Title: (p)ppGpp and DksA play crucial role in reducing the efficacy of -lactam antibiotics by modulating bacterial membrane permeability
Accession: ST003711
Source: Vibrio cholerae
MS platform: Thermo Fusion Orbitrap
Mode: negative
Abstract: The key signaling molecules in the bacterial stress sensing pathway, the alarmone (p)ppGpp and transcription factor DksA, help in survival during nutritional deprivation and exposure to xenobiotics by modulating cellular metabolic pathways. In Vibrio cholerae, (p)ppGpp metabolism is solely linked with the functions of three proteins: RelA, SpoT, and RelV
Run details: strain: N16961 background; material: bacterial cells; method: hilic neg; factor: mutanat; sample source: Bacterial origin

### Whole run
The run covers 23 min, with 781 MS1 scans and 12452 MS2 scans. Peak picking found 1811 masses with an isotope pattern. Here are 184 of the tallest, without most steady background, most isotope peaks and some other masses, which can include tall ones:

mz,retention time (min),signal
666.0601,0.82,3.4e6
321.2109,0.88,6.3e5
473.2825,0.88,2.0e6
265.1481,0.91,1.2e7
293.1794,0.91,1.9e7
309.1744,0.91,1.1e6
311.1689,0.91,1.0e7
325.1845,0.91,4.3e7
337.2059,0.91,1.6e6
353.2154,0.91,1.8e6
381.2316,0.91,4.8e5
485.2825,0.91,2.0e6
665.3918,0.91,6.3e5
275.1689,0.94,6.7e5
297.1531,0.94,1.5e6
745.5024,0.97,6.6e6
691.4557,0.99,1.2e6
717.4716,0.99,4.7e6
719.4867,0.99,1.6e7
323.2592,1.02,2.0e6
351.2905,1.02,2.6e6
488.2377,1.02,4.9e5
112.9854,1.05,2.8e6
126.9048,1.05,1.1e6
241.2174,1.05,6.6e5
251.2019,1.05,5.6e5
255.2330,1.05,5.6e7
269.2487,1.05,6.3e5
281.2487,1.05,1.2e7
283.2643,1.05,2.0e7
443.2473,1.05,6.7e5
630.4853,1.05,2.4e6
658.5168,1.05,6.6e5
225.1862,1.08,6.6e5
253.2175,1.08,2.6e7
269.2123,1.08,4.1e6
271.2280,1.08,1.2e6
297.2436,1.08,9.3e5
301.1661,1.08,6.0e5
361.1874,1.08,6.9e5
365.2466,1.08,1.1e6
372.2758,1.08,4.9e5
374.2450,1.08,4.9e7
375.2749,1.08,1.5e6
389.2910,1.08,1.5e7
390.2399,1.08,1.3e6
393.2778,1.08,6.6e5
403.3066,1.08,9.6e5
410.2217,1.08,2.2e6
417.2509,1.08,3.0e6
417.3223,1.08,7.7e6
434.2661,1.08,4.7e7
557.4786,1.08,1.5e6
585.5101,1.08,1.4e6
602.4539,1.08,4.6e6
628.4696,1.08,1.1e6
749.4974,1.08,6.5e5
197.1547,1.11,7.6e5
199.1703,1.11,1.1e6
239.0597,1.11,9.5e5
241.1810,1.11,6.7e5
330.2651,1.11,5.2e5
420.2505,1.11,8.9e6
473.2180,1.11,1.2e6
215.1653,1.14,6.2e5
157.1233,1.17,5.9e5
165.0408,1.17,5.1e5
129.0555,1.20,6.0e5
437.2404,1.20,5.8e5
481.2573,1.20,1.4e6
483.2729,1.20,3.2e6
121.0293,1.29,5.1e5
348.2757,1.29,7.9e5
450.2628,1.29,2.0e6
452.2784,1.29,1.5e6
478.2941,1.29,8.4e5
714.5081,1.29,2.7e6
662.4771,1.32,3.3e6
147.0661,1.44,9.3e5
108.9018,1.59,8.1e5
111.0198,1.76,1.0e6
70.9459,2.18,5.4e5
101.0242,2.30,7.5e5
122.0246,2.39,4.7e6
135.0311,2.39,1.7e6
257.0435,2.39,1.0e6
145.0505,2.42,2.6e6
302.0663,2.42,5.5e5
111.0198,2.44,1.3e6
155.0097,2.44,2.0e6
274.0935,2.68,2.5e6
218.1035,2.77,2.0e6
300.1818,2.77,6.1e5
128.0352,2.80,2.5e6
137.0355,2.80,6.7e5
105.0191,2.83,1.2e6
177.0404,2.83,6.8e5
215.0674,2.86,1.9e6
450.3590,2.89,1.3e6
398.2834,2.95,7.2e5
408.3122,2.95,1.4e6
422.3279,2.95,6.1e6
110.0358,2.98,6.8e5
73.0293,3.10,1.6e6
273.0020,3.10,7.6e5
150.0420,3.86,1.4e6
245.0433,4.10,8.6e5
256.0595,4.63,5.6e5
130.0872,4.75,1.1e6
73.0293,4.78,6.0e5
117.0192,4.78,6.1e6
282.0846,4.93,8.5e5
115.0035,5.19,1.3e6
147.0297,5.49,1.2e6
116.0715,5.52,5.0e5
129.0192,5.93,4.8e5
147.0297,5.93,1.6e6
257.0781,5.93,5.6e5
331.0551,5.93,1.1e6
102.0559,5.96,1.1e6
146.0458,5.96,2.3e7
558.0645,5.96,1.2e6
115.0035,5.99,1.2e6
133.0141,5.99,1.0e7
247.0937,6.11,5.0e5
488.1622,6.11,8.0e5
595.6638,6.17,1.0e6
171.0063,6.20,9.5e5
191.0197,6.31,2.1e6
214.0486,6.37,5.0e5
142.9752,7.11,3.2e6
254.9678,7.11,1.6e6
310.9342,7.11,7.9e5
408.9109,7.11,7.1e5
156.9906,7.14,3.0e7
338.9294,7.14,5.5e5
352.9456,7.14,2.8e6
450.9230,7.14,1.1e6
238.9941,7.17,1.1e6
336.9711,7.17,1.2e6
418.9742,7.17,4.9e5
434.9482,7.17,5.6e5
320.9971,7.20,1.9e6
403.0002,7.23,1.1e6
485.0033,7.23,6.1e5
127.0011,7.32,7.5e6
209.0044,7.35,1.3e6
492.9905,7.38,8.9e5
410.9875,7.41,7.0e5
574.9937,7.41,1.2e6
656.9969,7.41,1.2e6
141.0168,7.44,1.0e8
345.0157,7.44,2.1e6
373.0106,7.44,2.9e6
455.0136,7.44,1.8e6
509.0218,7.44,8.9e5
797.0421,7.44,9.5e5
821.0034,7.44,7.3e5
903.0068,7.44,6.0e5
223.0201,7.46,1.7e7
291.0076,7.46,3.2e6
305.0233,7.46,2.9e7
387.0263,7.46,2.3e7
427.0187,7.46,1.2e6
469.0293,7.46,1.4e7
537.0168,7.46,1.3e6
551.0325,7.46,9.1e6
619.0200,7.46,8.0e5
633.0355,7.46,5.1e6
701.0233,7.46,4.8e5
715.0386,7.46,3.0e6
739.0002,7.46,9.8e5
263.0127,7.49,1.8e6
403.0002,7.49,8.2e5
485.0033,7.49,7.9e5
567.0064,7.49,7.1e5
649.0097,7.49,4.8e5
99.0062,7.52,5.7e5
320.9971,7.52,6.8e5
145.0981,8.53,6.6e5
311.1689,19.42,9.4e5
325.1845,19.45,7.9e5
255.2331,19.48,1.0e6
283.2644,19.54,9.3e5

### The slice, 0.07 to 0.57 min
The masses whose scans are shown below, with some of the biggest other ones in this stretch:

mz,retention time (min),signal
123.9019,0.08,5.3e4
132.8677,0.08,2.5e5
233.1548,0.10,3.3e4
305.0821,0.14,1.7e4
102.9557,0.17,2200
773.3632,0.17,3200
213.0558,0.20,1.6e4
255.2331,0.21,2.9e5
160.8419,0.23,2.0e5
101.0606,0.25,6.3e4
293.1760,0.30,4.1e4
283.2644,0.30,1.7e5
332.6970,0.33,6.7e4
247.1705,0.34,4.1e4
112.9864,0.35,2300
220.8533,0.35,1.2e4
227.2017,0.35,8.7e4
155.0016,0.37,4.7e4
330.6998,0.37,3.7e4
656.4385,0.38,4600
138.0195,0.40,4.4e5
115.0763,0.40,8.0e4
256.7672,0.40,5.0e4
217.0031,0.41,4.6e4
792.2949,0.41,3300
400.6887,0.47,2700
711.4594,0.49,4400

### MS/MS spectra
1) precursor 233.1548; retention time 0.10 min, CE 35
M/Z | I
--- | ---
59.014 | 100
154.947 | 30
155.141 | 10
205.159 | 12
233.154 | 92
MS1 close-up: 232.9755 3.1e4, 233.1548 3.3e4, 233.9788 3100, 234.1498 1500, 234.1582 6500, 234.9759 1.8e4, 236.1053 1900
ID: Composition C15H21O2-; not identified further. Estimated probability 0.99.
Annotated peaks:
m/z 233.154 C15H21O2- (precursor)
m/z 205.159 C14H21O-
m/z 59.014 C2H3O2-

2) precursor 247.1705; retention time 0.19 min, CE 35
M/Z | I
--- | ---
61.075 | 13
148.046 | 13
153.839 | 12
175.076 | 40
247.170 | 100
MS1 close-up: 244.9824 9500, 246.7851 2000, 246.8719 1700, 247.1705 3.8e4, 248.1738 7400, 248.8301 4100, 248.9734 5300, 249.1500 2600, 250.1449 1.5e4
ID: Composition C16H23O2-; not identified further. Estimated probability 0.91.
Annotated peaks:
m/z 247.170 C16H23O2- (precursor)
m/z 175.076 C11H11O2-

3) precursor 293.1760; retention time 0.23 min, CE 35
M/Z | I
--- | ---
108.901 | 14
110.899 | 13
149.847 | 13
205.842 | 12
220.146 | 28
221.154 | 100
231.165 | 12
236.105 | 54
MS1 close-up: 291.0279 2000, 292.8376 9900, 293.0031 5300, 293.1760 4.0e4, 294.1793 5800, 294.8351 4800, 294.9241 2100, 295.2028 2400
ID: Composition C17H25O4-; not identified further. Estimated probability 1.00.
Annotated peaks:
m/z 236.105 C13H16O4-•
m/z 221.154 C14H21O2-
m/z 220.146 C14H20O2-•

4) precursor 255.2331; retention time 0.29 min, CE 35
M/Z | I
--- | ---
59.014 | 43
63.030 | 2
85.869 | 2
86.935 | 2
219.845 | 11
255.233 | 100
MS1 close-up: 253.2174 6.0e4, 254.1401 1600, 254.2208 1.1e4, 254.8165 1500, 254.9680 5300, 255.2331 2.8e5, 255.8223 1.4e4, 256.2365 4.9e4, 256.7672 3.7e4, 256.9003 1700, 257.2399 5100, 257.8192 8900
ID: Composition C16H31O2-; not identified further. Estimated probability 0.98.
Annotated peaks:
m/z 255.233 C16H31O2- (precursor)
m/z 59.014 C2H3O2-
Structure candidates for C16H32O2 [M-H]-, most likely first:
tetradecan-2-yl acetate, CCCCCCCCCCCCC(C)OC(C)=O (5%)
Tetradecyl acetate, CCCCCCCCCCCCCCOC(C)=O (4%)
tetradecan-6-yl acetate, CCCCCCCCC(CCCCC)OC(C)=O (3%)
none of these (88%)

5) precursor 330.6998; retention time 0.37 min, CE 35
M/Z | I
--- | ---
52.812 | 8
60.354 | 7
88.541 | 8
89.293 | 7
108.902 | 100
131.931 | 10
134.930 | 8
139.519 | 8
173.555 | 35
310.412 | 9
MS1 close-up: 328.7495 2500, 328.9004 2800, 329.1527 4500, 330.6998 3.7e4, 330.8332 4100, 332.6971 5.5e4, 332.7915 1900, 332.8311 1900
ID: Likely inorganic or metal-containing ion. A better scan would help confirm this. Estimated probability 0.78.

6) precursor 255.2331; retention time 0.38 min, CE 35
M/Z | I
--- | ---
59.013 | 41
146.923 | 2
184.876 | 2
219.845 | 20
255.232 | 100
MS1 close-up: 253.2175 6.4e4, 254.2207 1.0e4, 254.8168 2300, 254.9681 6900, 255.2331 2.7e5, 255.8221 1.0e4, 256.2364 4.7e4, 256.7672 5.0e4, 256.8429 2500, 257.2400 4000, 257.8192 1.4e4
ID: Composition C16H31O2-; not identified further. Estimated probability 0.98.
Annotated peaks:
m/z 255.232 C16H31O2- (precursor)
m/z 59.013 C2H3O2-

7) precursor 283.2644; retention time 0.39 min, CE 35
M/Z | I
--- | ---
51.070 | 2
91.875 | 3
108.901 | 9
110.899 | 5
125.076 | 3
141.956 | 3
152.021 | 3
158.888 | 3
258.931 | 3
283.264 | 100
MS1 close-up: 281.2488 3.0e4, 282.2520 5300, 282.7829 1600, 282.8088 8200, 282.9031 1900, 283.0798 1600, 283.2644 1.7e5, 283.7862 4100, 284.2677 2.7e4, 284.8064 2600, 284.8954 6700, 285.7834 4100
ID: Tentative composition C18H35O2-.

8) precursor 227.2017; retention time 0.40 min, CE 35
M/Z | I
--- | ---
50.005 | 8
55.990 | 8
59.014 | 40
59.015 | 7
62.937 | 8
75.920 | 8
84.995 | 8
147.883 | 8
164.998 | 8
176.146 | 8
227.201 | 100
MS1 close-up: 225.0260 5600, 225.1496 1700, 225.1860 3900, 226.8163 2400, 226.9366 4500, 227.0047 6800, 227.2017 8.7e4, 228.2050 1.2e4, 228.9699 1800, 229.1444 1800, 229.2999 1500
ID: Composition C14H27O2-; not identified further.

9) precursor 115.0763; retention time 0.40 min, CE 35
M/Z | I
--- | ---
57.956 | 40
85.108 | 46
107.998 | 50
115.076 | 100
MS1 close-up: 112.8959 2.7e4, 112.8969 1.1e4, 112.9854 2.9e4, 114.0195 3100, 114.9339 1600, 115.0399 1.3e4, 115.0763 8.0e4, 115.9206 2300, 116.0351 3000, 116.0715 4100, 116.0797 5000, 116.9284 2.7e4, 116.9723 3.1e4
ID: Tentative composition C6H11O2-. A better scan would help confirm this. Some main peaks are unassigned, so the spectrum may be mixed.

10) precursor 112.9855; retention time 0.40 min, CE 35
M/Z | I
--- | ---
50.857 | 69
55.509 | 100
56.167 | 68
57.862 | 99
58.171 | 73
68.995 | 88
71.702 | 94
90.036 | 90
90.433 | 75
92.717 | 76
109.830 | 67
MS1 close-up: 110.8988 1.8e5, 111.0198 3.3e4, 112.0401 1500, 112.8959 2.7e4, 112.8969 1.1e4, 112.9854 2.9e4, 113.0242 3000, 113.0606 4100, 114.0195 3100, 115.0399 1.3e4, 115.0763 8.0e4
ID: Tentative composition C2F3O2-. A better scan would help confirm this. Some main peaks are unassigned, so the spectrum may be mixed. The spectrum may be mixed.

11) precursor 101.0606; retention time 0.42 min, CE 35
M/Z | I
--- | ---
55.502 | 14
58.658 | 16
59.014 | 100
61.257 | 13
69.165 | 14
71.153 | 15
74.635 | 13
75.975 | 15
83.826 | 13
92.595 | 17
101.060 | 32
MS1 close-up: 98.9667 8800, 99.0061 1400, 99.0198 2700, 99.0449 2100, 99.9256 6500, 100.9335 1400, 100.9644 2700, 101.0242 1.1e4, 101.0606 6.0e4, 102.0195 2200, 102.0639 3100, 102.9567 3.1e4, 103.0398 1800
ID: Composition C5H9O2-; not identified further. A better scan would help confirm this.

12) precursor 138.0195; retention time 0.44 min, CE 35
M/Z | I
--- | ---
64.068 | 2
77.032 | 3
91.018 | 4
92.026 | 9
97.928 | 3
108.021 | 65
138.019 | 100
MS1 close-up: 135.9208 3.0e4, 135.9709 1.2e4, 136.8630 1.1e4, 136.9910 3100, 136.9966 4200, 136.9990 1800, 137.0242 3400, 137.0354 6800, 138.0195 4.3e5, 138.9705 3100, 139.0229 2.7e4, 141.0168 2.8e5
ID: Likely formula C6H5NO3 ([M-H]-, ion C6H4NO3-).

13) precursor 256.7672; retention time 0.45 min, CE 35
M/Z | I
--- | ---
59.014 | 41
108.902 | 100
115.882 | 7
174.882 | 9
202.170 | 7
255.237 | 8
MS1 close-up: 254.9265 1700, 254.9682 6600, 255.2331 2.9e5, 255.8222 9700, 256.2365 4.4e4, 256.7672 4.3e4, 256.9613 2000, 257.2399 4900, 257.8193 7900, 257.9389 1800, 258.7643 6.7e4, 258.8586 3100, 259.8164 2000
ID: Likely inorganic or metal-containing ion. A better scan would help confirm this. Estimated probability 0.78. The spectrum may be mixed.

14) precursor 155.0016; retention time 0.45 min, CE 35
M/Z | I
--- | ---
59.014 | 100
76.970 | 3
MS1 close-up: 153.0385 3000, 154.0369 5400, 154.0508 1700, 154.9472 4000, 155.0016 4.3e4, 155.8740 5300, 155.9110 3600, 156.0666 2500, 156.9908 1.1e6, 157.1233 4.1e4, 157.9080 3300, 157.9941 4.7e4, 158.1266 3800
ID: Tentative composition C3H7O5S-. The call may need more than this one scan. Estimated probability 0.73.
Annotated peaks:
m/z 59.014 C2H3O2-
Structure candidates for C3H8O5S [M-H]-, most likely first:
LLQ, O=S(=O)(O)CC(O)CO (39%)
none of these (61%)

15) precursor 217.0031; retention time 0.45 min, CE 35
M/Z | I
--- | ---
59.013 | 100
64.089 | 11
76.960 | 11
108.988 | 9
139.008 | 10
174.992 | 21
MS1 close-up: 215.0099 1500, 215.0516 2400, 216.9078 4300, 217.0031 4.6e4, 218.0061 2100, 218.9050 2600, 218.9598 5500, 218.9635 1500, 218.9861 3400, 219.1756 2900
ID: Mass differences fit C2H2O to 174.992. Ranked ion formulas (unconfirmed): C4H11O6P2- 0.25. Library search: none.

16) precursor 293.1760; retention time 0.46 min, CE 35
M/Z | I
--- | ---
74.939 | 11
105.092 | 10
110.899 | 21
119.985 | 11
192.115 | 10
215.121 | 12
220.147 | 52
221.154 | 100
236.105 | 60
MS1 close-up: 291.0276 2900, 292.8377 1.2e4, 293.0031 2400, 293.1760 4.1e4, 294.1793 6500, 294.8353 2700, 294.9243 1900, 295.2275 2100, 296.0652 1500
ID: Composition C17H25O4-; not identified further. Estimated probability 1.00.
Annotated peaks:
m/z 236.105 C13H16O4-•
m/z 221.154 C14H21O2-
m/z 220.147 C14H20O2-•
m/z 192.115 C12H16O2-•
m/z 105.092 C5H13O2-

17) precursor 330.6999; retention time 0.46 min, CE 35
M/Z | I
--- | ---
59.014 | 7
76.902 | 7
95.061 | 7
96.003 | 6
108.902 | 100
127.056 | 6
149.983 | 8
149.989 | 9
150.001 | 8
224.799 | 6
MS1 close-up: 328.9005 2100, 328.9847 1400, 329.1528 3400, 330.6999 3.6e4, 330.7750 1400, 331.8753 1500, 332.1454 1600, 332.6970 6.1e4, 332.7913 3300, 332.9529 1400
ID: Likely inorganic or metal-containing ion. Estimated probability 0.80.

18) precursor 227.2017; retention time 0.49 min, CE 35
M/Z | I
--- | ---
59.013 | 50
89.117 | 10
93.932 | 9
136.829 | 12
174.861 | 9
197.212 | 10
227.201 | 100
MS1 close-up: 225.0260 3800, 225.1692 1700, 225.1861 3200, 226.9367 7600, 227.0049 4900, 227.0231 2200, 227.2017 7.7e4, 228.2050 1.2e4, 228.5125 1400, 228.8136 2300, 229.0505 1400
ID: Likely formula C14H28O2 ([M-H]-, ion C14H27O2-). Estimated probability 0.89.
Annotated peaks:
m/z 227.201 C14H27O2- (precursor)
m/z 59.013 C2H3O2-
Structure candidates for C14H28O2 [M-H]-, most likely first:
Dodecyl acetate, CCCCCCCCCCCCOC(C)=O (13%)
none of these (87%)

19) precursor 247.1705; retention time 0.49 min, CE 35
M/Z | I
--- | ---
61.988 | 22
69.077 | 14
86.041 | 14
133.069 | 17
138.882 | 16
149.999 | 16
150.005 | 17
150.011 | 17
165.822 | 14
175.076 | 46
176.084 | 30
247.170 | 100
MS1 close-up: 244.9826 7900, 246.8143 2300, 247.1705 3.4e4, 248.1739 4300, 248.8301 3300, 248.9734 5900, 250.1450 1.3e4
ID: Tentative composition C16H23O2-.

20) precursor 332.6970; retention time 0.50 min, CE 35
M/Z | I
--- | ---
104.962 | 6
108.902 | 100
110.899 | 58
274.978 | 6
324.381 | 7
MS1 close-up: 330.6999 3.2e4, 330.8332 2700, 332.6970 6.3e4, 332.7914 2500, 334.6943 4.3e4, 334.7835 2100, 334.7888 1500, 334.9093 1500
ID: Likely inorganic or metal-containing ion. Estimated probability 0.65.

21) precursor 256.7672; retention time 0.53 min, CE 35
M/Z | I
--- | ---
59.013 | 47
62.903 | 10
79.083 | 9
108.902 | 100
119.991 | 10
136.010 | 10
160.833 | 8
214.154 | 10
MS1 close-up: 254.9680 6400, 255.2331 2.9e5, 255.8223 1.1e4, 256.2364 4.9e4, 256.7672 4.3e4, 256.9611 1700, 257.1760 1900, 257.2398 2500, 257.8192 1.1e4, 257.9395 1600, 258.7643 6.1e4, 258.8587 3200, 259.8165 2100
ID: Likely inorganic or metal-containing ion. A better scan would help confirm this. Estimated probability 0.78. The spectrum may be mixed.

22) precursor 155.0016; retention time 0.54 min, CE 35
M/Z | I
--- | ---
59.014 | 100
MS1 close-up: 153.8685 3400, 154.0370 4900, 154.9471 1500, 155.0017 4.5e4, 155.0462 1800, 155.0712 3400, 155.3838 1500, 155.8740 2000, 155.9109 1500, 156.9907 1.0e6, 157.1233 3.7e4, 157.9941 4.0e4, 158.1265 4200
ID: Ranked ion formulas (unconfirmed): C3H7O5S- 0.43. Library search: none.

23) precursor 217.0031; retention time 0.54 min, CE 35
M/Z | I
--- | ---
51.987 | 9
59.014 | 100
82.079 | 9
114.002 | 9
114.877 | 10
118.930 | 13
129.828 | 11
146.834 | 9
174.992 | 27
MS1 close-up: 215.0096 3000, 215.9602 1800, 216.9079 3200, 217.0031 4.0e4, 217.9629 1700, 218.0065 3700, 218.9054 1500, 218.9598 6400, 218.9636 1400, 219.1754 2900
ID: Mass differences fit C2H2O to 174.992. Ranked ion formulas (unconfirmed): C4H11O6P2- 0.09. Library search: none.

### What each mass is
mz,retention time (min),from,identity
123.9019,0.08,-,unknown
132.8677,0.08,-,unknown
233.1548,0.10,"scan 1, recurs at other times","C15H21O2- (perhaps background, or a peak's tail)"
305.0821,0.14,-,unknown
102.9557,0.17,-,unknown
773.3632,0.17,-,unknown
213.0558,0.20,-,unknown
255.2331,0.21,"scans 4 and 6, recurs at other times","C16H31O2- (perhaps background, or a peak's tail)"
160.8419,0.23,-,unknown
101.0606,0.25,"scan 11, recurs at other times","probably C5H9O2- (perhaps background, or a peak's tail)"
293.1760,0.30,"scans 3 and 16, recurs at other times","C17H25O4- (perhaps background, or a peak's tail)"
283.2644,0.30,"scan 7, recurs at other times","tentatively C18H35O2- (perhaps background, or a peak's tail)"
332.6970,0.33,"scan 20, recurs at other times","probably an inorganic or metal-containing ion (perhaps background, or a peak's tail)"
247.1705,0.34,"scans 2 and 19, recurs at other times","C16H23O2- (perhaps background, or a peak's tail)"
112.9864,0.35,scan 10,tentatively C2F3O2- (the spectrum may be mixed)
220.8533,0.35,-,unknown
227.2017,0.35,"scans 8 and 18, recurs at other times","probably C14H28O2 [M-H]- (perhaps background, or a peak's tail)"
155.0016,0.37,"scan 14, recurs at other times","tentatively C3H7O5S- (perhaps background, or a peak's tail)"
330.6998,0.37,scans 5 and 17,probably an inorganic or metal-containing ion
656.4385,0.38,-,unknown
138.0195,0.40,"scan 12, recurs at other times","probably C6H5NO3 [M-H]- (perhaps background, or a peak's tail)"
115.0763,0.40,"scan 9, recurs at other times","tentatively C6H11O2- (the spectrum may be mixed) (perhaps background, or a peak's tail)"
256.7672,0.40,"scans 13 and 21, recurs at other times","probably an inorganic or metal-containing ion (perhaps background, or a peak's tail)"
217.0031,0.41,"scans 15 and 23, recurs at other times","unknown (perhaps background, or a peak's tail)"
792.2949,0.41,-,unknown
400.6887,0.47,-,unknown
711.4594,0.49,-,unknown